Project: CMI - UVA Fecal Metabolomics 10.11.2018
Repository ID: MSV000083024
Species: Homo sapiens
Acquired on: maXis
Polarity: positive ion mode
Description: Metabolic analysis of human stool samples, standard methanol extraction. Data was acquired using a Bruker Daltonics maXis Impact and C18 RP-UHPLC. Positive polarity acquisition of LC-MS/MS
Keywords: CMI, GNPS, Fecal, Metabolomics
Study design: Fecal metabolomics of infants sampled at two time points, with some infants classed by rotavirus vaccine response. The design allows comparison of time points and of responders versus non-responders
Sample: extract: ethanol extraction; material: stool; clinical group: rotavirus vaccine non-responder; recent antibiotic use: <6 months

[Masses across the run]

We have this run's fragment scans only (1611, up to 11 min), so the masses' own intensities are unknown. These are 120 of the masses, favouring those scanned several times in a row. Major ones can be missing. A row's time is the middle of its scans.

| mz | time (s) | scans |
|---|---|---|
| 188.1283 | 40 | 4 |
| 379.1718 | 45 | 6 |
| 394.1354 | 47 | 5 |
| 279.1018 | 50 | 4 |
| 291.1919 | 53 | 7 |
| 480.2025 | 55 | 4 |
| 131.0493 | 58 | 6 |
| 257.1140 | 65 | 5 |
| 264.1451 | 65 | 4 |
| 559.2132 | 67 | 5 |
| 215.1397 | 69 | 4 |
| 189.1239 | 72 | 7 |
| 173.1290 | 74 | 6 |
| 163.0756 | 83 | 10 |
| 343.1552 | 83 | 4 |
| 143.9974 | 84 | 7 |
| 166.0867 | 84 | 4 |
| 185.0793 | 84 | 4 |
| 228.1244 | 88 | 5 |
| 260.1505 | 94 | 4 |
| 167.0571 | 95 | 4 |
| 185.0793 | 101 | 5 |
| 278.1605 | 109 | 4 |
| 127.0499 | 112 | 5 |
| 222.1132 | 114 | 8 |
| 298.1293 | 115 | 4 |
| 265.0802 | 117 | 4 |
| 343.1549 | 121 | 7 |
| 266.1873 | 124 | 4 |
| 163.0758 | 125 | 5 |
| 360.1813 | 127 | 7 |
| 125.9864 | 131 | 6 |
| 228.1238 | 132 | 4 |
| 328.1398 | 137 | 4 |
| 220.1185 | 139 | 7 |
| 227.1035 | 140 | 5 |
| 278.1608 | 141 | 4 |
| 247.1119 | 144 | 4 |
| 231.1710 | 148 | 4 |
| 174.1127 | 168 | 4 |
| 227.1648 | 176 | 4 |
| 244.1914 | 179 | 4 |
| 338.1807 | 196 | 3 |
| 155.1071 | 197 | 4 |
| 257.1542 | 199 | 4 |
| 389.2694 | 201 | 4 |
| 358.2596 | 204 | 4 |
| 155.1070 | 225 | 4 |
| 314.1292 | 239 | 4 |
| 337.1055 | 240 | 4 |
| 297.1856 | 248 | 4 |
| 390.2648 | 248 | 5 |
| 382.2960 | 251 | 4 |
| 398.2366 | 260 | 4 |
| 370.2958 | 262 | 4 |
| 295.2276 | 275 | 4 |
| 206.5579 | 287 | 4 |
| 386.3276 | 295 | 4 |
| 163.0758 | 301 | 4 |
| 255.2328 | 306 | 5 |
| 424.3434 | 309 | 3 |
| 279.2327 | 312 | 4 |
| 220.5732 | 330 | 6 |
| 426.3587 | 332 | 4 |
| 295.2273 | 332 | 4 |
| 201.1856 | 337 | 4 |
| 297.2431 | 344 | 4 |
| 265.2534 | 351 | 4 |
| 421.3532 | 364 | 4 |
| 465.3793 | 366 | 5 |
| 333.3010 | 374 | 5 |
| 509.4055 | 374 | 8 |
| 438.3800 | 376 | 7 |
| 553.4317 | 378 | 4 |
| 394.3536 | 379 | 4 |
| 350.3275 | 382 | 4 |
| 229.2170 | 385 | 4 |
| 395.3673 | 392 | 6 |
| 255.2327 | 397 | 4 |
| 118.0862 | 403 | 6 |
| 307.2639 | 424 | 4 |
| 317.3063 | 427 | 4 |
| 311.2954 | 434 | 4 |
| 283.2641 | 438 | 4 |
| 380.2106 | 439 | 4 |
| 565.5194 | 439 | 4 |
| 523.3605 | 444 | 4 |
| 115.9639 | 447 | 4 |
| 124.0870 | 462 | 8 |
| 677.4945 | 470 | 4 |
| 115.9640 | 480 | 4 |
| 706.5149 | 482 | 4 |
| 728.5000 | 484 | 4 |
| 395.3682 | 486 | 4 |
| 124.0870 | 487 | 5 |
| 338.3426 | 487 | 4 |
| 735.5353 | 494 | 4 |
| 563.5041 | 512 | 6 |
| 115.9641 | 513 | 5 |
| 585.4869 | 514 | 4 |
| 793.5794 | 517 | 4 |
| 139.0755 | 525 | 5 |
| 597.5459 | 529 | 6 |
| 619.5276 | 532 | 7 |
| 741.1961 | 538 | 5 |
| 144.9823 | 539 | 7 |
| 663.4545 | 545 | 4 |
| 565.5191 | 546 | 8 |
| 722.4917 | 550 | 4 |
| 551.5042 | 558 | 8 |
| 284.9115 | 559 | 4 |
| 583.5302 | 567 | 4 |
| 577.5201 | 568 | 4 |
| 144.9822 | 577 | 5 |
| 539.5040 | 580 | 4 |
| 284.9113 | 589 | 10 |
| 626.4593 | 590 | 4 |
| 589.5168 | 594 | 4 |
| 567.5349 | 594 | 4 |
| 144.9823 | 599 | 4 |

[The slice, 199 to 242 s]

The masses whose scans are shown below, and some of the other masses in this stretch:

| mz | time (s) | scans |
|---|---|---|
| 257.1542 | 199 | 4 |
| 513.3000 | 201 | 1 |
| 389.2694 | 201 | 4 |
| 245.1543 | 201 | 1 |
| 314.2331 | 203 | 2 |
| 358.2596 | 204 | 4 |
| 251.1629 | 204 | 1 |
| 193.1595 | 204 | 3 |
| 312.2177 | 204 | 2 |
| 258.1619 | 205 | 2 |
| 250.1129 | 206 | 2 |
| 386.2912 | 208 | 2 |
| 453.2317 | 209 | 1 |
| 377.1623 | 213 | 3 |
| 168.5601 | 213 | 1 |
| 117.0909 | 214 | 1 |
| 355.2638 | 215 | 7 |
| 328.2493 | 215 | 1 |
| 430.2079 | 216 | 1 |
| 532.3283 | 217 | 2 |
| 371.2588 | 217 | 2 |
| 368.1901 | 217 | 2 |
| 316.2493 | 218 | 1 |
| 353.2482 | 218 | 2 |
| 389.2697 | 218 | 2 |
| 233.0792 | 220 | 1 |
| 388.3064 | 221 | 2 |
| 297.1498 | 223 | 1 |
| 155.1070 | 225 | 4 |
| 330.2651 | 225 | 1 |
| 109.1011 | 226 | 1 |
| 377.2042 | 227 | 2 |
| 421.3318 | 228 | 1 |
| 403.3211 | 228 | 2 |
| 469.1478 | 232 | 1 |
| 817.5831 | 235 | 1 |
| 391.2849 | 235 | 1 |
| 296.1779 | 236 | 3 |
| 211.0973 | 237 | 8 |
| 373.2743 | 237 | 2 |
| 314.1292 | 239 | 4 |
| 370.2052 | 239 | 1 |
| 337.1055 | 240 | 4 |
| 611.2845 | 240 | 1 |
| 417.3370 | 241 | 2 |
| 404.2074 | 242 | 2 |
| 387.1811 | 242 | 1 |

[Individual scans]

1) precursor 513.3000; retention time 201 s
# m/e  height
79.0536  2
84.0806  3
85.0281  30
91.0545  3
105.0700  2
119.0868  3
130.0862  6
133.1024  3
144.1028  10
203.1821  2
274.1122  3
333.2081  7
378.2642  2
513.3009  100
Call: Fragments with one fitting formula: 130.0862 C6H12NO2+, 105.0700 C8H9+, 91.0545 C7H7+, 85.0281 C4H5O2+, 84.0806 C5H10N+, 79.0536 C6H7+. No formula scored well. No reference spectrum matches.

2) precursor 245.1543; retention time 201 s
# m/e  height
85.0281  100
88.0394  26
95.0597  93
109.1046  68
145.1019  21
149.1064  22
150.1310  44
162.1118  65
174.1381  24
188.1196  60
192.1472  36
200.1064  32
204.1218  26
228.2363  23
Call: Ion formula probably C16H21O2+.

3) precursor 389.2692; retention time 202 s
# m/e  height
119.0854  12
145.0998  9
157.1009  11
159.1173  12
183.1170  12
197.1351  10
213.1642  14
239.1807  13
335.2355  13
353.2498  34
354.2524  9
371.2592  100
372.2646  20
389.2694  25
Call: Tentatively 2b-Hydroxycholate, CC(CCC(=O)O)C1CCC2C3C(O)CC4CC(O)C(O)CC4(C)C3CC(O)C12C or a related isomer (C24H40O6, [M+H-2H2O]+). Class: Steroids and steroid derivatives.
Peaks:
  389.2694 = precursor
  371.2592 = C24H35O3+ loss of H2O
  239.1807 = C18H23+
  213.1642 = C16H21+
  183.1170 = C14H15+
  159.1173 = C12H15+
  157.1009 = C12H13+
  119.0854 = C9H11+

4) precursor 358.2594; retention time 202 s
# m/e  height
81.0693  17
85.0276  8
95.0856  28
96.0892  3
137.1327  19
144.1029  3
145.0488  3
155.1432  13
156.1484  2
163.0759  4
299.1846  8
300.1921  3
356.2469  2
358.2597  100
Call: Likely formula C19H35NO5 ([M+H]+, ion C19H36NO5+).
Peaks:
  358.2597 = precursor
  299.1846 = C16H27O5+ loss of C3H9N
  163.0759 = C10H11O2+
  155.1432 = C10H19O+
  145.0488 = C6H9O4+
  144.1029 = C7H14NO2+
  137.1327 = C10H17+
  95.0856 = C7H11+
  85.0276 = C4H5O2+
  81.0693 = C6H9+

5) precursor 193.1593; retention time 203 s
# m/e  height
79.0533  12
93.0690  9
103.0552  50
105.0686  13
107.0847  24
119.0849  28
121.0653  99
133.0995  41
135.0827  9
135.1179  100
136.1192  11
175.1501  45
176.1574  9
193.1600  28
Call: Ion formula C13H21O+; adduct and structure open.
Peaks:
  193.1600 = precursor
  135.1179 = C10H15+ loss of C3H6O
  121.0653 = C8H9O+ loss of C5H12
  119.0849 = C9H11+ loss of C4H10O
  107.0847 = C8H11+ loss of C5H10O
  103.0552 = C8H7+
Chance of each structure for C13H20O [M+H]+:
  Ionone, CC(=O)C=CC1C(C)=CCCC1(C)C (0.25)
  beta-ionone, CC(=O)C=CC1=C(C)CCCC1(C)C (0.13)
  pseudoionone, CC(=O)C=CC=C(C)CCC=C(C)C (0.08)
  CC(=O)CCC1=C(C)C=CCC1(C)C (0.03)
  not listed (0.51)

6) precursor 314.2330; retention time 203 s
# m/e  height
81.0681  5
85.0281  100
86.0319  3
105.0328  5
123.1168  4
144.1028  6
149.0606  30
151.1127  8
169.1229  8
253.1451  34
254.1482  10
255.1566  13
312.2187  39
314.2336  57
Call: Ion formula C17H32NO4+; adduct and structure open.
Peaks:
  314.2336 = precursor
  169.1229 = C10H17O2+
  151.1127 = C10H15O+
  149.0606 = C9H9O2+
  144.1028 = C7H14NO2+
  105.0328 = C7H5O+
  85.0281 = C4H5O2+

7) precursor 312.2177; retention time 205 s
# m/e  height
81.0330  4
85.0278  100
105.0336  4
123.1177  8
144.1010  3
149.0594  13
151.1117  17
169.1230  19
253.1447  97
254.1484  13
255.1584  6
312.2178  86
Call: Lipid: CAR 10:2 (C17H29NO4, [M+H]+). The chain is known only by its carbons and double bonds.
Peaks:
  312.2178 = precursor
  255.1584 = C14H23O4+ loss of C3H7N
  253.1447 = C14H21O4+ loss of C3H9N
  169.1230 = C10H17O2+
  151.1117 = C10H15O+
  149.0594 = C9H9O2+
  123.1177 = C9H15+
  85.0278 = C4H5O2+

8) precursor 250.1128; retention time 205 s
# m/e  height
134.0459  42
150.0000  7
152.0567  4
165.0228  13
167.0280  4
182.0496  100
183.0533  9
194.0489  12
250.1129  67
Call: Likely formula C11H15N5S ([M+H]+, ion C11H16N5S+). Class: Imidazopyrimidines.
Peaks:
  250.1129 = precursor
  194.0489 = C7H8N5S+ loss of C4H8
  182.0496 = C6H8N5S+ loss of C5H8
  165.0228 = C6H5N4S+ loss of C5H11N
  134.0459 = C5H4N5+
Chance of each structure for C11H15N5S [M+H]+:
  N-(3-methylbut-2-enyl)-2-methylsulfanyl-7H-purin-6-amine, CSc1nc(NCC=C(C)C)c2[nH]cnc2n1 (0.34)
  not listed (0.66)

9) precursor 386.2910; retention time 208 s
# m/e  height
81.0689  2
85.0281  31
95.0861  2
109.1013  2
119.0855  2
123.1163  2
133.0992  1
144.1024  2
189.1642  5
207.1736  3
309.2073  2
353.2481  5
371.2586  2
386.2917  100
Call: [M+H]+ of CAR 14:1;O, C21H39NO5 (rule-based lipid annotation).
Peaks:
  386.2917 = precursor
  309.2073 = C18H29O4+
  207.1736 = C14H23O+
  189.1642 = C14H21+
  144.1024 = C7H14NO2+
  123.1163 = C9H15+
  119.0855 = C9H11+
  109.1013 = C8H13+
  95.0861 = C7H11+
  85.0281 = C4H5O2+

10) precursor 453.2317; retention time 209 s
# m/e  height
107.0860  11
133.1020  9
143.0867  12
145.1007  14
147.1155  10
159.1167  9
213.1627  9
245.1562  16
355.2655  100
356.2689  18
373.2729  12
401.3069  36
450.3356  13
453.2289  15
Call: Ion formula probably C24H37O6S+.

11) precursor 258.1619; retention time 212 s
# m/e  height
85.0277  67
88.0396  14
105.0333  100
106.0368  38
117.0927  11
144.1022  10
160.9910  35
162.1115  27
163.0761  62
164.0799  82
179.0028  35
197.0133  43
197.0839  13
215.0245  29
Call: No formula scored well. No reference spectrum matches.

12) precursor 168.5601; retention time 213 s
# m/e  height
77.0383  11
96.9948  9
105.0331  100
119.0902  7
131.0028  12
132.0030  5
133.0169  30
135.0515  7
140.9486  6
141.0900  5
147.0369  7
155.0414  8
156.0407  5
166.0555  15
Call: No formula scored well. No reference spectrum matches.

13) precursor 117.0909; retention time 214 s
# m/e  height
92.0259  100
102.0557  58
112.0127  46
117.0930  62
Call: Ion formula probably C6H13O2+. This scan alone may not settle the call.

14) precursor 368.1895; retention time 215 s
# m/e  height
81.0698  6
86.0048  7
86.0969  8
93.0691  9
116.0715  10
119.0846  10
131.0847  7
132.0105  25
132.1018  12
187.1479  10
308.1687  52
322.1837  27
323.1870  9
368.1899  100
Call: Likely formula C19H29NO4S ([M+H]+, ion C19H30NO4S+).
Peaks:
  368.1899 = precursor
  322.1837 = C18H28NO2S+ loss of CH2O2
  308.1687 = C17H26NO2S+ loss of C2H4O2
  187.1479 = C14H19+
  132.1018 = C6H14NO2+
  132.0105 = C4H6NO2S+
  131.0847 = C10H11+
  116.0715 = C5H10NO2+
  93.0691 = C7H9+
  86.0969 = C5H12N+
  81.0698 = C6H9+

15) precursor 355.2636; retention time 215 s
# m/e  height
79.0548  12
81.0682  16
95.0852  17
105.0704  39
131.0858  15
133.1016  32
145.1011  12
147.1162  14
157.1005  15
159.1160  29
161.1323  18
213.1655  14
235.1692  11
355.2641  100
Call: Ion formula C24H35O2+; adduct and structure open.
Peaks:
  355.2641 = precursor
  235.1692 = C15H23O2+
  161.1323 = C12H17+
  157.1005 = C12H13+
  147.1162 = C11H15+
  145.1011 = C11H13+
  133.1016 = C10H13+
  131.0858 = C10H11+
  105.0704 = C8H9+
  95.0852 = C7H11+
  79.0548 = C6H7+

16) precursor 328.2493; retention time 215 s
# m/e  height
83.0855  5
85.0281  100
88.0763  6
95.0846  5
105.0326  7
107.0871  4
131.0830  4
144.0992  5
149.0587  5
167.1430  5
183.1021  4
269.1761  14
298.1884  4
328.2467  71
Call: Ion formula C18H34NO4+; adduct and structure open.
Peaks:
  328.2467 = precursor
  269.1761 = C15H25O4+ loss of C3H9N
  167.1430 = C11H19O+
  95.0846 = C7H11+
  88.0763 = C4H10NO+
  85.0281 = C4H5O2+
  83.0855 = C6H11+

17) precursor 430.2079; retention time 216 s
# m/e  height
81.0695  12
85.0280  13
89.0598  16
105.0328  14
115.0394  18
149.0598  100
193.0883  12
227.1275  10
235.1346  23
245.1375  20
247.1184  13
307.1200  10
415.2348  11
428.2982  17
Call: Likely formula C20H28O9 ([M+NH4]+, ion C20H32NO9+). This scan alone may not settle the call.
Peaks:
  247.1184 = C11H19O6+
  245.1375 = C12H21O5+
  227.1275 = C12H19O4+
  193.0883 = C14H11N+•
  149.0598 = C9H9O2+
  115.0394 = C5H7O3+
  105.0328 = C7H5O+
  89.0598 = C4H9O2+
  85.0280 = C4H5O2+
  81.0695 = C6H9+
Chance of each structure for C20H28O9 [M+NH4]+:
  O=C(CCCC(=O)OCCOCCOC(=O)c1ccccc1)OCCOCCO (in silico) (0.10)
  not listed (0.90)

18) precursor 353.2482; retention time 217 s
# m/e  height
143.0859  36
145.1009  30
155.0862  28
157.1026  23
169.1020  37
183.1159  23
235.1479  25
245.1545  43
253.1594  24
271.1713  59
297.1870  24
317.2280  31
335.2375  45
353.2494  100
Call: Ion formula C24H33O2+; adduct and structure open. May be an in-source fragment.
Peaks:
  353.2494 = precursor
  335.2375 = C24H31O+ loss of H2O
  317.2280 = C24H29+ loss of 2 H2O
  253.1594 = C18H21O+
  245.1545 = C16H21O2+
  235.1479 = C18H19+
  169.1020 = C13H13+
  155.0862 = C12H11+
  145.1009 = C11H13+
  143.0859 = C11H11+

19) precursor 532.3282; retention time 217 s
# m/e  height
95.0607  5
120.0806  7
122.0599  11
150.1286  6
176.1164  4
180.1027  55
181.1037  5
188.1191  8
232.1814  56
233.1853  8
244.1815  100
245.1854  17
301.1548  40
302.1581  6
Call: Fragments with one fitting formula: 150.1286 C10H16N+, 120.0806 C8H10N+, 95.0607 C5H7N2+. No formula scored well. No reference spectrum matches.

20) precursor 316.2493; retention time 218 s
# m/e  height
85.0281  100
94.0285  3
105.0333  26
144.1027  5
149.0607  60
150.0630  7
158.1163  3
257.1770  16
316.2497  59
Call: Ion formula C17H34NO4+; adduct and structure open. Class: Fatty Acyls. This scan alone may not settle the call.
Peaks:
  316.2497 = precursor
  149.0607 = C9H9O2+
  144.1027 = C7H14NO2+
  105.0333 = C7H5O+
  85.0281 = C4H5O2+

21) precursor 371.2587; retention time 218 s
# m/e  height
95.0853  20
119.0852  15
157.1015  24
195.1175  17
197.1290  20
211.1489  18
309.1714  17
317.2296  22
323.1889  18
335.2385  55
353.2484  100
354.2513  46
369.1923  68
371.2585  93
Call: Ion formula C24H35O3+; adduct and structure open.

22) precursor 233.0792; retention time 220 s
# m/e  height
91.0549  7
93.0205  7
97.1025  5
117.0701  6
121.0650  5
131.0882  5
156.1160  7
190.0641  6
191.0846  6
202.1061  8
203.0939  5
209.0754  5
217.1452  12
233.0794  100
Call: Ion formula probably C11H14NaO4+. This scan alone may not settle the call.

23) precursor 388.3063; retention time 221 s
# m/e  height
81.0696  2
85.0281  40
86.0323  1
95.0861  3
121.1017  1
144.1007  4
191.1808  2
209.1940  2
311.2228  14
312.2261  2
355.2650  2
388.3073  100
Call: [M+H]+ of CAR 14:0;O, C21H41NO5 (rule-based lipid annotation).
Peaks:
  388.3073 = precursor
  311.2228 = C18H31O4+
  95.0861 = C7H11+
  85.0281 = C4H5O2+
  81.0696 = C6H9+

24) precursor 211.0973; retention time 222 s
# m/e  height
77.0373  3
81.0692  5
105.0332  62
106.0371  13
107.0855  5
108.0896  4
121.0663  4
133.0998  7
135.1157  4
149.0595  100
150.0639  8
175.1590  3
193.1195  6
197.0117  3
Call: Likely formula C11H14O4 ([M+H]+, ion C11H15O4+). This scan alone may not settle the call.
Peaks:
  149.0595 = C9H9O2+ loss of C2H6O2
  107.0855 = C8H11+
  105.0332 = C7H5O+
  81.0692 = C6H9+
Chance of each structure for C11H14O4 [M+H]+:
  2-(2-Hydroxyethoxy)ethyl benzoate, O=C(OCCOCCO)c1ccccc1 (0.27)
  2-(methoxymethoxy)ethyl benzoate, COCOCCOC(=O)c1ccccc1 (0.03)
  not listed (0.70)

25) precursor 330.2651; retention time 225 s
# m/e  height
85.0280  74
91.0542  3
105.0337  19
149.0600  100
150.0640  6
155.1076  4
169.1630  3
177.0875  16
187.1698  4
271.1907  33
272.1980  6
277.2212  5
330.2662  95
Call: Ion formula C18H36NO4+; adduct and structure open.
Peaks:
  330.2662 = precursor
  271.1907 = C15H27O4+ loss of C3H9N
  149.0600 = C9H9O2+
  105.0337 = C7H5O+
  85.0280 = C4H5O2+

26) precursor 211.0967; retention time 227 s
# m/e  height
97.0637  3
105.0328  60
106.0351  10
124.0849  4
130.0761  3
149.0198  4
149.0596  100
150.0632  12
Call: Likely 2-(2-Hydroxyethoxy)ethyl benzoate, O=C(OCCOCCO)c1ccccc1 (C11H14O4, [M+H]+). Class: Benzene and substituted derivatives. This scan alone may not settle the call.
Peaks:
  149.0596 = C9H9O2+ loss of C2H6O2
  105.0328 = C7H5O+ benzoyl
Chance of each structure for C11H14O4 [M+H]+:
  2-(2-Hydroxyethoxy)ethyl benzoate, O=C(OCCOCCO)c1ccccc1 (0.77)
  not listed (0.23)

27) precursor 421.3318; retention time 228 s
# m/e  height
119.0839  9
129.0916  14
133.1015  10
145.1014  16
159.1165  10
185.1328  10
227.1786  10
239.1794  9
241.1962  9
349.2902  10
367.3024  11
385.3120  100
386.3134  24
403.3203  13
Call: Ion formula C26H45O4+; adduct and structure open.
Peaks:
  403.3203 = C26H43O3+ loss of H2O
  385.3120 = C26H41O2+ loss of 2 H2O
  349.2902 = C26H37+
  185.1328 = C14H17+
  159.1165 = C12H15+
  145.1014 = C11H13+
  133.1015 = C10H13+
  129.0916 = C7H13O2+

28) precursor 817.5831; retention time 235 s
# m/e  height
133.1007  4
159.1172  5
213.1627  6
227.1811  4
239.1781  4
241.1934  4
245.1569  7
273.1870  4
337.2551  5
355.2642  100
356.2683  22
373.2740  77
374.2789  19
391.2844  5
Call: Ion formula C48H81O10+; adduct and structure open. Class: Steroids and steroid derivatives.
Peaks:
  391.2844 = C24H39O4+
  373.2740 = C24H37O3+
  355.2642 = C24H35O2+
  159.1172 = C12H15+

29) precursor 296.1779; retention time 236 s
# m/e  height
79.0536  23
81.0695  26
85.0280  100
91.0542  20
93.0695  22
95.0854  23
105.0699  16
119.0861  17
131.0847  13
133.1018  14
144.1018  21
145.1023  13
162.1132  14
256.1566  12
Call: Fragments with one fitting formula: 133.1018 C10H13+, 119.0861 C9H11+, 105.0699 C8H9+, 95.0854 C7H11+, 93.0695 C7H9+, 91.0542 C7H7+, 85.0280 C4H5O2+, 81.0695 C6H9+, 79.0536 C6H7+. Commonly read as 91.0542 (benzyl or tropylium), though other structures fit. No formula scored well. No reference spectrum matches.

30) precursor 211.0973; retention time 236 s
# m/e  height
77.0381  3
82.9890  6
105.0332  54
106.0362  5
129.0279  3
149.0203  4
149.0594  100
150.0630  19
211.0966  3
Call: Likely formula C11H14O4 ([M+H]+, ion C11H15O4+). This scan alone may not settle the call.
Peaks:
  211.0966 = precursor
  149.0594 = C9H9O2+ loss of C2H6O2
  105.0332 = C7H5O+
Chance of each structure for C11H14O4 [M+H]+:
  2-(2-Hydroxyethoxy)ethyl benzoate, O=C(OCCOCCO)c1ccccc1 (0.30)
  2-(methoxymethoxy)ethyl benzoate, COCOCCOC(=O)c1ccccc1 (0.04)
  not listed (0.66)

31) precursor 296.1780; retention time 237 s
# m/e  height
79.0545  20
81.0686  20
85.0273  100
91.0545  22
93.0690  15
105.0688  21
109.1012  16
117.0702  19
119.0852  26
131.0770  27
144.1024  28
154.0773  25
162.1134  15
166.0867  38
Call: Fragments with one fitting formula: 119.0852 C9H11+, 117.0702 C9H9+, 109.1012 C8H13+, 91.0545 C7H7+, 79.0545 C6H7+. Commonly read as 91.0545 (benzyl or tropylium), though other structures fit. No formula scored well. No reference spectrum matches.

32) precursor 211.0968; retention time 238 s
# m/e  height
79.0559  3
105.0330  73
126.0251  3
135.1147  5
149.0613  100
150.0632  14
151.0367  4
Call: Ion formula C11H15O4+; adduct and structure open. This scan alone may not settle the call. Some main peaks are unassigned, so the spectrum may be mixed.

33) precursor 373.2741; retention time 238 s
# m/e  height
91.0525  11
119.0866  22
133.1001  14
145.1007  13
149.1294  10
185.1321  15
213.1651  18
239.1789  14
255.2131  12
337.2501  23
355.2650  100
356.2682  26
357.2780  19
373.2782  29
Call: Ion formula C24H37O3+; adduct and structure open. Class: Steroids and steroid derivatives.
Peaks:
  373.2782 = precursor
  355.2650 = C24H35O2+ loss of H2O
  239.1789 = C18H23+
  185.1321 = C14H17+
  145.1007 = C11H13+
  119.0866 = C9H11+

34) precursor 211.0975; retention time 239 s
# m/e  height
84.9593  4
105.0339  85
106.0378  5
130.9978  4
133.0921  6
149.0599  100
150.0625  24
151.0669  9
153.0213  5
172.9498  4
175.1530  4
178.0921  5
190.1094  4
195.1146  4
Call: Likely formula C11H14O4 ([M+H]+, ion C11H15O4+). This scan alone may not settle the call.
Peaks:
  149.0599 = C9H9O2+ loss of C2H6O2
  105.0339 = C7H5O+
Chance of each structure for C11H14O4 [M+H]+:
  2-(2-Hydroxyethoxy)ethyl benzoate, O=C(OCCOCCO)c1ccccc1 (0.34)
  2-(methoxymethoxy)ethyl benzoate, COCOCCOC(=O)c1ccccc1 (0.18)
  not listed (0.48)

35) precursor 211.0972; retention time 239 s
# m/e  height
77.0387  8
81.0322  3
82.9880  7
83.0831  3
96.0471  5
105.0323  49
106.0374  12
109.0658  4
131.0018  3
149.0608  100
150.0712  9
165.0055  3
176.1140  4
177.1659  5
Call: Likely 2-(2-Hydroxyethoxy)ethyl benzoate, O=C(OCCOCCO)c1ccccc1 (C11H14O4, [M+H]+). Class: Benzene and substituted derivatives. This scan alone may not settle the call.
Peaks:
  149.0608 = C9H9O2+ loss of C2H6O2
  77.0387 = C6H5+ phenyl
Chance of each structure for C11H14O4 [M+H]+:
  2-(2-Hydroxyethoxy)ethyl benzoate, O=C(OCCOCCO)c1ccccc1 (0.71)
  not listed (0.29)

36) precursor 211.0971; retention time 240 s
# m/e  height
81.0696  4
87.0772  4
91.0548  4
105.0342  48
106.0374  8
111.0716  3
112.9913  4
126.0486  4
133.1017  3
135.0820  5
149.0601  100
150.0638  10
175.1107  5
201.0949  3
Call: [M+H]+ of C11H14O4; best candidate, uncertain: 2-(2-Hydroxyethoxy)ethyl benzoate, O=C(OCCOCCO)c1ccccc1. Class: Benzene and substituted derivatives. This scan alone may not settle the call.
Peaks:
  149.0601 = C9H9O2+ loss of C2H6O2
  105.0342 = C7H5O+
  81.0696 = C6H9+
Chance of each structure for C11H14O4 [M+H]+:
  2-(2-Hydroxyethoxy)ethyl benzoate, O=C(OCCOCCO)c1ccccc1 (0.66)
  not listed (0.34)

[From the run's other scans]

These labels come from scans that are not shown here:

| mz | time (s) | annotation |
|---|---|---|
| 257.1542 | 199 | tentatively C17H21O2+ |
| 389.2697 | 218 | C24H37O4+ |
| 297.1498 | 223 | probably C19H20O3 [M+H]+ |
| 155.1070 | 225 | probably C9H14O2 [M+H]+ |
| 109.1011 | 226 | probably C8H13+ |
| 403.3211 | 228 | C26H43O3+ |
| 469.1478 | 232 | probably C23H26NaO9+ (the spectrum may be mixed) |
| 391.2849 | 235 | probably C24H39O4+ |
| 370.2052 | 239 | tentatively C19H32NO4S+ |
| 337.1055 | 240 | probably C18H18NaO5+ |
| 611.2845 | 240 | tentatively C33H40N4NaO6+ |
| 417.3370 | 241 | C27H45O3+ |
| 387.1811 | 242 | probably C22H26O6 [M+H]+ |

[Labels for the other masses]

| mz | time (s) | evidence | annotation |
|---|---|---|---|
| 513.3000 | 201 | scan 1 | not assigned |
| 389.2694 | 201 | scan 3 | tentatively 2b-Hydroxycholate or an isomer, C24H40O6 [M+H-2H2O]+ |
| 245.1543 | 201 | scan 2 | tentatively C16H21O2+ |
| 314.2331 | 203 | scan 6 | C17H32NO4+ |
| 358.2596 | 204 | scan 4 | probably C19H35NO5 [M+H]+ |
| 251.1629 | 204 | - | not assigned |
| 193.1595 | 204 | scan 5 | C13H21O+ |
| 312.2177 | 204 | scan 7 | CAR 10:2, C17H29NO4 [M+H]+ |
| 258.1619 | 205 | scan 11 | not assigned |
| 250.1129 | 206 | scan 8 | probably C11H15N5S [M+H]+ |
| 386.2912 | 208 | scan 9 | CAR 14:1;O, C21H39NO5 [M+H]+ |
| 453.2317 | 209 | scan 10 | tentatively C24H37O6S+ |
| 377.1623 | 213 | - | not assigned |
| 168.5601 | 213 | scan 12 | not assigned |
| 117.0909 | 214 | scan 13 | tentatively C6H13O2+ |
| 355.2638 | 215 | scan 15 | C24H35O2+ |
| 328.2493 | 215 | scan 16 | C18H34NO4+ |
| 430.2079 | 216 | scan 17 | probably C20H28O9 [M+NH4]+ |
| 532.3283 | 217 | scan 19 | not assigned |
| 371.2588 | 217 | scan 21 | probably C24H35O3+ |
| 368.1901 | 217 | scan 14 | probably C19H29NO4S [M+H]+ |
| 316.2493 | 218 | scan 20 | probably C17H34NO4+ |
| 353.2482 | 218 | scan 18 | C24H33O2+ |
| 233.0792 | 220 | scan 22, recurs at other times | tentatively C11H14NaO4+ (perhaps background, or a peak's tail) |
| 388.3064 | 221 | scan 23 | CAR 14:0;O, C21H41NO5 [M+H]+ |
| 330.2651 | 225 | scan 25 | C18H36NO4+ |
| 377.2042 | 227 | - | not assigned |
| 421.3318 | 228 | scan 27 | C26H45O4+ |
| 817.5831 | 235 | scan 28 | C48H81O10+ |
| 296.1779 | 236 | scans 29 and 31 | not assigned |
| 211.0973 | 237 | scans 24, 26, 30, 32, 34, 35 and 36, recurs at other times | likely 2-(2-Hydroxyethoxy)ethyl benzoate, C11H14O4 [M+H]+, usually a lab contaminant (perhaps background, or a peak's tail) |
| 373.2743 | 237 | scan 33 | C24H37O3+ |
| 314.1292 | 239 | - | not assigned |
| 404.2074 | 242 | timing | probably [M+NH4]+ of the molecule that gives 387.1811 (C22H26O6) |

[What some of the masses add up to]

- At 242 s, 2 masses probably come from one molecule, C22H26O6: 387.1811 [M+H]+ and 404.2074 [M+NH4]+.